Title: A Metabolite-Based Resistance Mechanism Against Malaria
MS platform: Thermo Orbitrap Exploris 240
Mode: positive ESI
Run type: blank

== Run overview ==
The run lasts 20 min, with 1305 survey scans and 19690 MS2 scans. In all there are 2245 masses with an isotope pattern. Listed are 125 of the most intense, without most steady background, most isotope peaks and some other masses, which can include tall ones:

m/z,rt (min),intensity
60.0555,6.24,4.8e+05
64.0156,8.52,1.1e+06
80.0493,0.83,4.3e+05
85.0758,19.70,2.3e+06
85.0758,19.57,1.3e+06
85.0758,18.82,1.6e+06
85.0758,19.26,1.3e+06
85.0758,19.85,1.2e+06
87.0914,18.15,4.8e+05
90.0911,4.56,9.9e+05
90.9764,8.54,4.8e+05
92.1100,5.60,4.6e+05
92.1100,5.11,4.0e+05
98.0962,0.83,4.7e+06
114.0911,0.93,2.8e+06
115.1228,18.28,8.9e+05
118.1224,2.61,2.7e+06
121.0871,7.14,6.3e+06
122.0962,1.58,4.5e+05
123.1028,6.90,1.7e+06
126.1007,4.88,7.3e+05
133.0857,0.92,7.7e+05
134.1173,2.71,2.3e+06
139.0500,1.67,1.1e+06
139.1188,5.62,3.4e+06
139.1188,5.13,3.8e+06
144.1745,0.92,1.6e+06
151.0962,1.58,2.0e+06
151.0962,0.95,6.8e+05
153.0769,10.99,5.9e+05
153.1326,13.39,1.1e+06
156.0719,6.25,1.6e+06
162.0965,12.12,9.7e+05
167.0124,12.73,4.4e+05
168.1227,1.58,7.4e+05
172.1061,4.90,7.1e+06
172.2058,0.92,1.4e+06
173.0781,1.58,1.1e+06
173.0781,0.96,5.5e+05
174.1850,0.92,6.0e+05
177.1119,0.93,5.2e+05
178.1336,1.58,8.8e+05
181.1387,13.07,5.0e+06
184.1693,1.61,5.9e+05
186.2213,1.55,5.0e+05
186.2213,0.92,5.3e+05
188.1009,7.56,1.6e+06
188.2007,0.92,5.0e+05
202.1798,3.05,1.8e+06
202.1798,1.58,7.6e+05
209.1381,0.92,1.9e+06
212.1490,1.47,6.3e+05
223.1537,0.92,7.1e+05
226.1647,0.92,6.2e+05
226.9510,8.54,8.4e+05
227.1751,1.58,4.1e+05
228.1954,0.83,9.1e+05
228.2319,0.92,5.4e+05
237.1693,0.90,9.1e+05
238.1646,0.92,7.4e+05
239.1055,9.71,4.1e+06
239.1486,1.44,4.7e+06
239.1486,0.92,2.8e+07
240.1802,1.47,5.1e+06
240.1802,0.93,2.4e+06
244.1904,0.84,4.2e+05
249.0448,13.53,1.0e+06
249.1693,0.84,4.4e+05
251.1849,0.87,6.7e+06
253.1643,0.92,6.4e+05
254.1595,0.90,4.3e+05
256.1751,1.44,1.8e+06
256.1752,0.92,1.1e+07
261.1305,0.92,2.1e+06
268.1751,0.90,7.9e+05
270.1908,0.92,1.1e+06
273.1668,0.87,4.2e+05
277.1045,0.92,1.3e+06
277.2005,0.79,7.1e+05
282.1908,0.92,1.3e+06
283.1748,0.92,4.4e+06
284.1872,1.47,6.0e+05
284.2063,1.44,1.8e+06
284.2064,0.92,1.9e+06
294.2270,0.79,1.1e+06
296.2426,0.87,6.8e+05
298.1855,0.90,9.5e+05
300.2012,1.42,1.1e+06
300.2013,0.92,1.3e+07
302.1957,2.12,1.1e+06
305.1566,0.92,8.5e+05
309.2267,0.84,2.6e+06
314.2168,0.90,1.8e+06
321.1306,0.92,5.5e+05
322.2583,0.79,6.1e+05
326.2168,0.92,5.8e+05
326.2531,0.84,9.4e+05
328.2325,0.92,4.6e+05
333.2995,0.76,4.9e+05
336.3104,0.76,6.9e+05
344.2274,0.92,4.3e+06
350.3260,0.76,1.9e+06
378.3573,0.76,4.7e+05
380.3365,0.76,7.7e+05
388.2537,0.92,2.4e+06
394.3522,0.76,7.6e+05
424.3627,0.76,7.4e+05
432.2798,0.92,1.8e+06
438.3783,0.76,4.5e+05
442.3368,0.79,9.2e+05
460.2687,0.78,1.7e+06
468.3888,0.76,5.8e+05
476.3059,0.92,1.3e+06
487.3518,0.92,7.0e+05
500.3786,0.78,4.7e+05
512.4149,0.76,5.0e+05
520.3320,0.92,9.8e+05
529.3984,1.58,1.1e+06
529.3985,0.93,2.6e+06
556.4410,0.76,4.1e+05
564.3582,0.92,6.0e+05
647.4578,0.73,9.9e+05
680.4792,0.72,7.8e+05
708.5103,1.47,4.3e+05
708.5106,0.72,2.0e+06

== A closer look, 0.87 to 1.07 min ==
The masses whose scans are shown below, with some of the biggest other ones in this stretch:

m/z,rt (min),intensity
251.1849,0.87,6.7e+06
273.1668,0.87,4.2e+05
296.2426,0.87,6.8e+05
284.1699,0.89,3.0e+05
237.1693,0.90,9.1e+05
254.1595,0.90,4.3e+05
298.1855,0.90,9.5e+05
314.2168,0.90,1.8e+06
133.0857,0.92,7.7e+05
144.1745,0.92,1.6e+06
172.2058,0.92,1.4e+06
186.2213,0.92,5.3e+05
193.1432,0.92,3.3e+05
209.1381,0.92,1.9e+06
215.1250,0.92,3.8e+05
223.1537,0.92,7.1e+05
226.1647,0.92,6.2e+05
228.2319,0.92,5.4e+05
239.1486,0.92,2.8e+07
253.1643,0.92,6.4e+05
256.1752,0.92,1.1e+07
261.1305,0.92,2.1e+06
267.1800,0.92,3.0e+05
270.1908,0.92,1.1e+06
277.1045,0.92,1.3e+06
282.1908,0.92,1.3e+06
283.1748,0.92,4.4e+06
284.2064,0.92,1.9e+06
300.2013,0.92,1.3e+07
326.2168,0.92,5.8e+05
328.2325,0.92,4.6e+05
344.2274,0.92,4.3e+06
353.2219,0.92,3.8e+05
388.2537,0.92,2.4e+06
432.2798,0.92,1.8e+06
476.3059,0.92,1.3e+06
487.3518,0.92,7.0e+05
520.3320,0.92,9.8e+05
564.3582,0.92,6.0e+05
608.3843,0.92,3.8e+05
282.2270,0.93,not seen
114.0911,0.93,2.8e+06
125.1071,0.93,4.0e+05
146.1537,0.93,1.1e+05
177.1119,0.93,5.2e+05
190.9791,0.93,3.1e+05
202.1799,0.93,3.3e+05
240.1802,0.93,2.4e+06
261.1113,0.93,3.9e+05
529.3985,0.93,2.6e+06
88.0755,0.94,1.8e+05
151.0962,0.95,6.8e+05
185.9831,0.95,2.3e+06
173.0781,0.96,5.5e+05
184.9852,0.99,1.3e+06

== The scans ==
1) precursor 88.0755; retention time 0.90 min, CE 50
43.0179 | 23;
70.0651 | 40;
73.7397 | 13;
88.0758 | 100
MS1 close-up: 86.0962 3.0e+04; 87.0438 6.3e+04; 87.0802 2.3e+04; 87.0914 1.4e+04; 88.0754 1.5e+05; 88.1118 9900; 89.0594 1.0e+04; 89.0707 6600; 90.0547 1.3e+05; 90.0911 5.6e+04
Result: C4H10NO+; most likely C4H9NO as [M+H]+. No structure assigned. Estimated probability 0.88.
Chance of each structure for C4H9NO [M+H]+:
  24% Dimethylacetamide, CC(=O)N(C)C
  7% 3-aminobutan-2-one, CC(=O)C(C)N
  4% pyrrolidin-3-ol, OC1CCNC1
  3% 2-(1-Aziridinyl)ethanol, OCCN1CC1
  62% none of these
Fragment ions:
  43.0179 = C2H3O+ (loss of C2H7N)
  70.0651 = C4H8N+ (loss of H2O)
  88.0758 = C4H10NO+ precursor

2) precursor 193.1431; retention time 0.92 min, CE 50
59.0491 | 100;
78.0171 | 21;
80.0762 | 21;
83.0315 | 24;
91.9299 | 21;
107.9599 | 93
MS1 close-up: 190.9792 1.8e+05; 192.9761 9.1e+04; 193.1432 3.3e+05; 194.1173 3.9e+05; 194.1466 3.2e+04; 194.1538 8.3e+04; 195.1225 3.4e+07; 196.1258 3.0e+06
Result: Tentative composition C9H21O4+. Much of the strong signal is not assigned to this ion.

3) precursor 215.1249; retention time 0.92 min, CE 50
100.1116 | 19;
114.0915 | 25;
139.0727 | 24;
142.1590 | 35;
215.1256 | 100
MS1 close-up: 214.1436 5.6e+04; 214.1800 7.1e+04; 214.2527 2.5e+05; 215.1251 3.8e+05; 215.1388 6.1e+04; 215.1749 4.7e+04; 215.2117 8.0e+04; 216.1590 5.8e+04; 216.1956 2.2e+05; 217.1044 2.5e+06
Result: Ion formula C9H20NaO4+; adduct and structure open. This ion alone may not settle the call.

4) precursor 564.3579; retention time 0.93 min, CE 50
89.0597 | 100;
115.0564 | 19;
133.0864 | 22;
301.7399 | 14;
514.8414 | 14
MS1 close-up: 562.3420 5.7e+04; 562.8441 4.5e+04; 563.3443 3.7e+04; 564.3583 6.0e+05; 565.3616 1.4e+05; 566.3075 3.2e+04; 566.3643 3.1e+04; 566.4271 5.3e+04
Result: [M+NH4]+ of C24H50O13; best candidate, uncertain: dodecaethylene glycol, OCCOCCOCCOCCOCCOCCOCCOCCOCCOCCOCCOCCO. Estimated probability 0.59. Class: Organooxygen compounds.
Chance of each structure for C24H50O13 [M+NH4]+:
  59% dodecaethylene glycol, OCCOCCOCCOCCOCCOCCOCCOCCOCCOCCOCCOCCO
  41% none of these
Fragment ions:
  89.0597 = C4H9O2+
  133.0864 = C6H13O3+

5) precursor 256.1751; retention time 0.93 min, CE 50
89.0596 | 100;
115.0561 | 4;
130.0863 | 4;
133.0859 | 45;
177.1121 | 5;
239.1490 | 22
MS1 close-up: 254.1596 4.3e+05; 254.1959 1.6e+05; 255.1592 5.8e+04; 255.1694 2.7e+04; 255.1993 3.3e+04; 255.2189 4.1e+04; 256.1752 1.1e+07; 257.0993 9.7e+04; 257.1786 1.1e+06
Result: pentaethylene glycol, OCCOCCOCCOCCOCCO; C10H22O6, [M+NH4]+. No standard was run. Estimated probability 0.90. Class: Organooxygen compounds.
Chance of each structure for C10H22O6 [M+NH4]+:
  90% pentaethylene glycol, OCCOCCOCCOCCOCCO
  10% none of these
Fragment ions:
  89.0596 = C4H9O2+ (piece *CCOCCO)
  133.0859 = C6H13O3+ (piece *CCOCCOCCO)
  177.1121 = C8H17O4+ (piece *CCOCCOCCOCCO)
  239.1490 = C10H23O6+ (loss of NH3)

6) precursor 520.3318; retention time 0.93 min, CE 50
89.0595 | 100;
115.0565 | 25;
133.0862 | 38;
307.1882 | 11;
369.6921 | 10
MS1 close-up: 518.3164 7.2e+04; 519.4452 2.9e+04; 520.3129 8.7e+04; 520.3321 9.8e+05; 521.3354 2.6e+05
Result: undecaethylene glycol, OCCOCCOCCOCCOCCOCCOCCOCCOCCOCCOCCO; C22H46O12, [M+NH4]+. No standard was run. Estimated probability 1.00.
Chance of each structure for C22H46O12 [M+NH4]+:
  100% undecaethylene glycol, OCCOCCOCCOCCOCCOCCOCCOCCOCCOCCOCCO
  0% none of these
Fragment ions:
  89.0595 = C4H9O2+ (piece *CCOCCO)
  133.0862 = C6H13O3+ (piece *CCOCCOCCO)

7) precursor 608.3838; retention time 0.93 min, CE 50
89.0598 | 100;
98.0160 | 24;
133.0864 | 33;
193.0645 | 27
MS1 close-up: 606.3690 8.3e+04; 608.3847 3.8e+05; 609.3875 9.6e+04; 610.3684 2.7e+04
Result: [M+NH4]+ of C26H54O14; best candidate, uncertain: HO-PEG13-OH, OCCOCCOCCOCCOCCOCCOCCOCCOCCOCCOCCOCCOCCO. Estimated probability 0.65. Class: Organooxygen compounds.
Chance of each structure for C26H54O14 [M+NH4]+:
  65% HO-PEG13-OH, OCCOCCOCCOCCOCCOCCOCCOCCOCCOCCOCCOCCOCCO
  35% none of these
Fragment ions:
  89.0598 = C4H9O2+
  133.0864 = C6H13O3+
  193.0645 = C14H9O+

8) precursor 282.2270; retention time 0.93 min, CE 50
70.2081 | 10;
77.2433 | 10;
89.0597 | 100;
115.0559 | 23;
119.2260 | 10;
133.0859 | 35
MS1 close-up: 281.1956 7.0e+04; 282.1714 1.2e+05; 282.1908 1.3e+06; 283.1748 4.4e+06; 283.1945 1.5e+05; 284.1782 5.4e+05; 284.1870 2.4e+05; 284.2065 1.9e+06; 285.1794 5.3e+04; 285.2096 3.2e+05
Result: Tentative composition C13H32NO5+. Estimated probability 0.64.
Fragment ions:
  89.0597 = C4H9O2+
  133.0859 = C6H13O3+

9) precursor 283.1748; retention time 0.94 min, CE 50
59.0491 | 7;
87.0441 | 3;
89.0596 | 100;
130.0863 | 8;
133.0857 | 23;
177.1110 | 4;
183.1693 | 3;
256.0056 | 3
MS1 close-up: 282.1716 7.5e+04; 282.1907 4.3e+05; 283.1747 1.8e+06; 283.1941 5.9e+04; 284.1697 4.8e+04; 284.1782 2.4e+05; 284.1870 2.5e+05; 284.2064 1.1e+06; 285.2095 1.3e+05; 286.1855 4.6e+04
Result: [M+H]+ of C12H26O7, probably Hexaethylene glycol, OCCOCCOCCOCCOCCOCCO. Estimated probability 0.89. Class: Organooxygen compounds.
Chance of each structure for C12H26O7 [M+H]+:
  89% Hexaethylene glycol, OCCOCCOCCOCCOCCOCCO
  11% none of these
Fragment ions:
  59.0491 = C3H7O+
  89.0596 = C4H9O2+ (piece *CCOCCO)
  133.0857 = C6H13O3+ (piece *CCOCCOCCO)

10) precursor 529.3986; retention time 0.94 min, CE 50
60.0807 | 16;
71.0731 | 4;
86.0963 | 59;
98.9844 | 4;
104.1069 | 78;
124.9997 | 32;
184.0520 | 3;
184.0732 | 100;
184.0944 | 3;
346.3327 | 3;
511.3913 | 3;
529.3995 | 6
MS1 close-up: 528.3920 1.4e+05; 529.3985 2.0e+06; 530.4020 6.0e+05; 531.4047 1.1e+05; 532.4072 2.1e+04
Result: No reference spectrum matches. No confident formula.

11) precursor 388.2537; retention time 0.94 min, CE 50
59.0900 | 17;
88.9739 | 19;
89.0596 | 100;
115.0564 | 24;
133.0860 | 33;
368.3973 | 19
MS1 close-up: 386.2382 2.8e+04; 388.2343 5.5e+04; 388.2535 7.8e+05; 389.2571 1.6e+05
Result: [M+NH4]+ of C16H34O9, probably Octaethylene glycol, OCCOCCOCCOCCOCCOCCOCCOCCO. Estimated probability 0.75.
Chance of each structure for C16H34O9 [M+NH4]+:
  75% Octaethylene glycol, OCCOCCOCCOCCOCCOCCOCCOCCO
  25% none of these
Fragment ions:
  89.0596 = C4H9O2+ (piece *CCOCCO)
  133.0860 = C6H13O3+ (piece *CCOCCOCCO)

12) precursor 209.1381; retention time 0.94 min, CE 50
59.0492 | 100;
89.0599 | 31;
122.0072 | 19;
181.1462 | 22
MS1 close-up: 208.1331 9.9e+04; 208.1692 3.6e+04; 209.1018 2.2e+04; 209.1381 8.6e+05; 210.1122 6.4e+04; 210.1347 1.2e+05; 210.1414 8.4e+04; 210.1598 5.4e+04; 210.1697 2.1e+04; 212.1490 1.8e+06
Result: [M+H]+ of C9H20O5; best candidate, uncertain: COCCOCCOCCOCCO. Estimated probability 0.54. Class: Organooxygen compounds.
Chance of each structure for C9H20O5 [M+H]+:
  54% COCCOCCOCCOCCO
  46% none of these
Fragment ions:
  59.0492 = C3H7O+
  89.0599 = C4H9O2+

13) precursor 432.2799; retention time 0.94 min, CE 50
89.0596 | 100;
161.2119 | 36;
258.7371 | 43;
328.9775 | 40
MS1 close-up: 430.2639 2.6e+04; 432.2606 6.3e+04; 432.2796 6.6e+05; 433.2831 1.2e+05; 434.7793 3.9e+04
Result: Ion formula C18H42NO10+; adduct and structure open. A better scan would help confirm this. Much of the strong signal is not assigned to this ion.

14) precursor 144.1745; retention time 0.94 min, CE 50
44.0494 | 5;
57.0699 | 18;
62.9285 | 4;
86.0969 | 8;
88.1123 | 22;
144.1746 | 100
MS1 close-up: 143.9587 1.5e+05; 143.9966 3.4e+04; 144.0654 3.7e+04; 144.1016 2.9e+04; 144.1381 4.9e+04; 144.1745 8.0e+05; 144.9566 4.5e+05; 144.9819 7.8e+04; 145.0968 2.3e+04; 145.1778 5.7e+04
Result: Ion formula C9H22N+; adduct and structure open. Estimated probability 0.99. Class: Organonitrogen compounds.
Chance of each structure for C9H21N [M+H]+:
  15% N-butyl-N-methylbutan-1-amine, CCCCN(C)CCCC
  85% none of these
Fragment ions:
  44.0494 = C2H6N+
  57.0699 = C4H9+ (loss of C5H13N)
  86.0969 = C5H12N+ (loss of C4H10)
  88.1123 = C5H14N+ (loss of C4H8)
  144.1746 = C9H22N+ precursor

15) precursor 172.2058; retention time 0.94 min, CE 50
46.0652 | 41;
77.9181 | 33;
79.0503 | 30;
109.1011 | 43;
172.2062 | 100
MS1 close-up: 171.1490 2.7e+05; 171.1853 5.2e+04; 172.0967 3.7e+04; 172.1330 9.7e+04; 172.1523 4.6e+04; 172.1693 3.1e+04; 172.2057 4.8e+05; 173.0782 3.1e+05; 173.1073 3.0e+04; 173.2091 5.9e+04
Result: Tentative composition C11H26N+.

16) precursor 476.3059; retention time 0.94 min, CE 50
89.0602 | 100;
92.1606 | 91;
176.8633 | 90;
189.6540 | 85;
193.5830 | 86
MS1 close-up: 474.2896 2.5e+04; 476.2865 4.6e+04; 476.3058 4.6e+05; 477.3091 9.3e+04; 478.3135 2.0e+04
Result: Ion formula C20H46NO11+; adduct and structure open. A better scan would help confirm this. Much of the strong signal is not assigned to this ion.

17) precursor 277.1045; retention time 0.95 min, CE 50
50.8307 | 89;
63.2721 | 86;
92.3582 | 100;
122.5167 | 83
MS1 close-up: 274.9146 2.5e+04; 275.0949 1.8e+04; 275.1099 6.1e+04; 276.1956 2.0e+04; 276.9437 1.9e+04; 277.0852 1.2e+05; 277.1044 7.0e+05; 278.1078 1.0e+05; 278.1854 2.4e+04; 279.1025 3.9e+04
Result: Appears at about the same time as scan 5, and together they fit one molecule, C10H22O6, as [M+NH4]+ there and [M+K]+ here. So this ion is probably C10H22KO6+.

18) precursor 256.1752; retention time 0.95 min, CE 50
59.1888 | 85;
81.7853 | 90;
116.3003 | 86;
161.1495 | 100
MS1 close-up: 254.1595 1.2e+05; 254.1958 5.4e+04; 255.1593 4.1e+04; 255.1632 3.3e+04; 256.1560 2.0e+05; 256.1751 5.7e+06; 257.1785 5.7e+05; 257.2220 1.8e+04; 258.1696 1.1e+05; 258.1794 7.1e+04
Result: Ion formula C10H26NO6+; adduct and structure open. This ion alone may not settle the call. Much of the strong signal is not assigned to this ion.

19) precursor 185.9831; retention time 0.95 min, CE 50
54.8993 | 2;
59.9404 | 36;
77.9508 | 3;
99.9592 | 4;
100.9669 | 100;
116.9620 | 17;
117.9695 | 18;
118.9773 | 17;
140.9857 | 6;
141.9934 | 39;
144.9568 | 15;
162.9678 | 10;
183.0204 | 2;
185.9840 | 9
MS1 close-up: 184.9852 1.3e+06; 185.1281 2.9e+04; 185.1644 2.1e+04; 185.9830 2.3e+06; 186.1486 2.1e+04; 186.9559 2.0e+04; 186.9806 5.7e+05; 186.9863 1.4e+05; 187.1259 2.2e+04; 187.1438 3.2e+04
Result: Reads as inorganic or metal-containing ion. Estimated probability 0.80.

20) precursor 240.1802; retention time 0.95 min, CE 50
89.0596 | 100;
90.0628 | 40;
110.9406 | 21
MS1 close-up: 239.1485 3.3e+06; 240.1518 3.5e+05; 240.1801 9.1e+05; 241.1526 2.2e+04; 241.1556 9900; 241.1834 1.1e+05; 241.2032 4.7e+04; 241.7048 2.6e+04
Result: Tentative composition C10H26NO5+. A better scan would help confirm this. Estimated probability 0.81.
Fragment ions:
  89.0596 = C4H9O2+

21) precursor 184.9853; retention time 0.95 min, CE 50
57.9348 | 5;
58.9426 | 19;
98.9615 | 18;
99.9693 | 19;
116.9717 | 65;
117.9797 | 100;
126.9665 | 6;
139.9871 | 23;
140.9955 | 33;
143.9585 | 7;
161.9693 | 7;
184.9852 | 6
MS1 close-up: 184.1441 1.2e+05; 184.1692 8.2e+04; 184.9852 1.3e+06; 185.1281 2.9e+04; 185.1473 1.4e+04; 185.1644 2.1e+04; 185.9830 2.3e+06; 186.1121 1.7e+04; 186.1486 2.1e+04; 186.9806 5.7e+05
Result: Reads as inorganic or metal-containing ion. Estimated probability 0.80.

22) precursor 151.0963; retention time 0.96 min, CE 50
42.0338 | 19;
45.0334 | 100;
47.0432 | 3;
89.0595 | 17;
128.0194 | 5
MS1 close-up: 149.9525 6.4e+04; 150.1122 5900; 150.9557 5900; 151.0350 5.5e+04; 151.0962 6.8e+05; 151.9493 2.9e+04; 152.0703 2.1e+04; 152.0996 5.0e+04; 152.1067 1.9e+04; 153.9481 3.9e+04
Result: [M+H]+ of C6H14O4; best candidate, uncertain: Triethylene glycol, OCCOCCOCCO. Estimated probability 0.55. Class: Organooxygen compounds.
Chance of each structure for C6H14O4 [M+H]+:
  55% Triethylene glycol, OCCOCCOCCO
  45% none of these
Fragment ions:
  45.0334 = C2H5O+
  89.0595 = C4H9O2+ (loss of C2H6O2)

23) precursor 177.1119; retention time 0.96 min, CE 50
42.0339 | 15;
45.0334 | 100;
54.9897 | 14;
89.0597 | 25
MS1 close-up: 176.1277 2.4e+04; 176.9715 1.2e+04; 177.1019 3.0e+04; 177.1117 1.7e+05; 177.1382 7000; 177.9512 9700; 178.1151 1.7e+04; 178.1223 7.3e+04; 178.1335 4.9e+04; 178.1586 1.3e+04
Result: Ion formula C8H17O4+; adduct and structure open. May be an in-source fragment. Estimated probability 0.99.
Fragment ions:
  45.0334 = C2H5O+
  89.0597 = C4H9O2+ (loss of C4H8O2)

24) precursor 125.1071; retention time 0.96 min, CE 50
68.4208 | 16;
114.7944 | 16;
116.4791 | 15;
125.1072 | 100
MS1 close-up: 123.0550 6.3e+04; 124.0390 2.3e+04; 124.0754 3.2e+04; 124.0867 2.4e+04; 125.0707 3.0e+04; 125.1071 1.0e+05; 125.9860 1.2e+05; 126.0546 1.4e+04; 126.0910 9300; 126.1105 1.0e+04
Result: Tentative composition C7H13N2+. This ion alone may not settle the call.

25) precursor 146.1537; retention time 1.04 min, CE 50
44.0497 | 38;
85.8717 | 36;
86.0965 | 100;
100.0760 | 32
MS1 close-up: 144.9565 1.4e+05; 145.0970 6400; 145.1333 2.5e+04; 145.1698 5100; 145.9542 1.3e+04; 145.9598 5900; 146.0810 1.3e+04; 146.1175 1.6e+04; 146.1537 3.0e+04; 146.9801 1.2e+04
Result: C8H20NO+; most likely C8H19NO as [M+H]+. No structure assigned. Estimated probability 0.88. The spectrum may be mixed.
Chance of each structure for C8H19NO [M+H]+:
  26% 2-(Diisopropylamino)ethanol, CC(C)N(CCO)C(C)C
  74% none of these
Fragment ions:
  44.0497 = C2H6N+
  86.0965 = C5H12N+ (loss of C3H8O)

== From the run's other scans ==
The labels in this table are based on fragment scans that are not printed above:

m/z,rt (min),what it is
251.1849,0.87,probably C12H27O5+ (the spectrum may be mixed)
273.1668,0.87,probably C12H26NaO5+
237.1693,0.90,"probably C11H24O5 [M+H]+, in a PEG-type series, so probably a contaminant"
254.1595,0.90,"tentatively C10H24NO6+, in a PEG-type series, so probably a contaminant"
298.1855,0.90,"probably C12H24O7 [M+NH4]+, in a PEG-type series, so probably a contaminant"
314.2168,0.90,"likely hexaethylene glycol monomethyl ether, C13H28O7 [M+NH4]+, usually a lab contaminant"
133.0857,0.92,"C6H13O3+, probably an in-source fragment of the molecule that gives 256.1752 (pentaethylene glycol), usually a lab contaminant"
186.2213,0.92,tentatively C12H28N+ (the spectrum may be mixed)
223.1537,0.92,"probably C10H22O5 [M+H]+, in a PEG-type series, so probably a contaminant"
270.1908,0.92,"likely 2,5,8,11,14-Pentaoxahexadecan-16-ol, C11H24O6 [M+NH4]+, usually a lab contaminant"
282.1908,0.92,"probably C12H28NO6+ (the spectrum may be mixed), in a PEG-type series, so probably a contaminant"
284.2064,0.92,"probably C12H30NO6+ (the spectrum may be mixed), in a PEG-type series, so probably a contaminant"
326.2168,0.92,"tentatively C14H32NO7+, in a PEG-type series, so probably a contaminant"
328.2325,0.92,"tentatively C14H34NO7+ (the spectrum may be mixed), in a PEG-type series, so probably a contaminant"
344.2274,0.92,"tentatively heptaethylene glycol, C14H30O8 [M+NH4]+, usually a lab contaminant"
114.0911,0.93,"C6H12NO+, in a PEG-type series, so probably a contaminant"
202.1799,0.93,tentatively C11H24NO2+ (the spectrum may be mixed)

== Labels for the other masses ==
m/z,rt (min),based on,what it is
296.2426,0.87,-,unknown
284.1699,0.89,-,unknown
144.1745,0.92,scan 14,C9H22N+
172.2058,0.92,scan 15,tentatively C11H26N+
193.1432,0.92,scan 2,"tentatively C9H21O4+ (the spectrum may be mixed), in a PEG-type series, so probably a contaminant"
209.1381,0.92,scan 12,"tentatively COCCOCCOCCOCCO, C9H20O5 [M+H]+, usually a lab contaminant"
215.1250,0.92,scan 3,probably C9H20NaO4+
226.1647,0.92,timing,"probably [M+NH4]+ of the molecule that gives 209.1381 (tentatively COCCOCCOCCOCCO), usually a lab contaminant"
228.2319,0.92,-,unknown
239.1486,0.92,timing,"probably [M+H]+ of the molecule that gives 256.1752 (pentaethylene glycol), usually a lab contaminant"
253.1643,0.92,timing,"probably [M+H]+ of the molecule that gives 270.1908 (likely 2,5,8,11,14-Pentaoxahexadecan-16-ol), usually a lab contaminant"
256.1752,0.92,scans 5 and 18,"pentaethylene glycol, C10H22O6 [M+NH4]+, usually a lab contaminant"
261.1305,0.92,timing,"probably [M+Na]+ of the molecule that gives 256.1752 (pentaethylene glycol), usually a lab contaminant"
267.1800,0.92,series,"likely a PEG-type polymer or detergent, in a series with steps of C2H4O"
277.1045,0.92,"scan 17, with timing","probably [M+K]+ of the molecule that gives 256.1752 (pentaethylene glycol), usually a lab contaminant"
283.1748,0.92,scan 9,"likely Hexaethylene glycol, C12H26O7 [M+H]+, usually a lab contaminant"
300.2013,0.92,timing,"probably [M+NH4]+ of the molecule that gives 283.1748 (likely Hexaethylene glycol), usually a lab contaminant"
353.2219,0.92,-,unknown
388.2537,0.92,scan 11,"likely Octaethylene glycol, C16H34O9 [M+NH4]+, usually a lab contaminant"
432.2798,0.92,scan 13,"probably C18H42NO10+ (the spectrum may be mixed), in a PEG-type series, so probably a contaminant"
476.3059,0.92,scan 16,"probably C20H46NO11+ (the spectrum may be mixed), in a PEG-type series, so probably a contaminant"
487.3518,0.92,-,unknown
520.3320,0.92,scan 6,"undecaethylene glycol, C22H46O12 [M+NH4]+, usually a lab contaminant"
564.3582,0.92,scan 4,"tentatively dodecaethylene glycol, C24H50O13 [M+NH4]+, usually a lab contaminant"
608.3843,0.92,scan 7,"tentatively HO-PEG13-OH, C26H54O14 [M+NH4]+, usually a lab contaminant"
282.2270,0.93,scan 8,"tentatively C13H32NO5+ (not in the survey scan, so doubtful)"
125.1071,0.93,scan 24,tentatively C7H13N2+
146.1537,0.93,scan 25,probably C8H19NO [M+H]+ (the spectrum may be mixed)
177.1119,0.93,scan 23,"C8H17O4+, in a PEG-type series, so probably a contaminant"
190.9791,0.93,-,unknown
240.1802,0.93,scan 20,"tentatively C10H26NO5+, in a PEG-type series, so probably a contaminant"
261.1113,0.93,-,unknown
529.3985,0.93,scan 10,unknown
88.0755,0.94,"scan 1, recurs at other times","probably C4H9NO [M+H]+ (perhaps background, or a peak's tail)"
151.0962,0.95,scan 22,"tentatively Triethylene glycol, C6H14O4 [M+H]+, usually a lab contaminant"
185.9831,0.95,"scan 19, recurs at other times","probably an inorganic or metal-containing ion (perhaps background, or a peak's tail)"
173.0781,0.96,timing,"probably [M+Na]+ of the molecule that gives 151.0962 (tentatively Triethylene glycol), usually a lab contaminant"
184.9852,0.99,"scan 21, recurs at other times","probably an inorganic or metal-containing ion (perhaps background, or a peak's tail)"

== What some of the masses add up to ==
- At 0.92 min, 5 masses probably come from one molecule, pentaethylene glycol (C10H22O6), usually a lab contaminant: 256.1752 [M+NH4]+, 239.1486 [M+H]+, 261.1305 [M+Na]+, 277.1045 [M+K]+ and 133.0857 fragment.
- At 0.92 min, 2 masses probably come from one molecule, likely Hexaethylene glycol (C12H26O7), usually a lab contaminant: 283.1748 [M+H]+ and 300.2013 [M+NH4]+.
- At 0.92 min, 2 masses probably come from one molecule, likely 2,5,8,11,14-Pentaoxahexadecan-16-ol (C11H24O6), usually a lab contaminant: 270.1908 [M+NH4]+ and 253.1643 [M+H]+.
- At 0.92 min, 2 masses probably come from one molecule, tentatively COCCOCCOCCOCCO (C9H20O5), usually a lab contaminant: 209.1381 [M+H]+ and 226.1647 [M+NH4]+.
- At 0.95 min, 2 masses probably come from one molecule, tentatively Triethylene glycol (C6H14O4), usually a lab contaminant: 151.0962 [M+H]+ and 173.0781 [M+Na]+.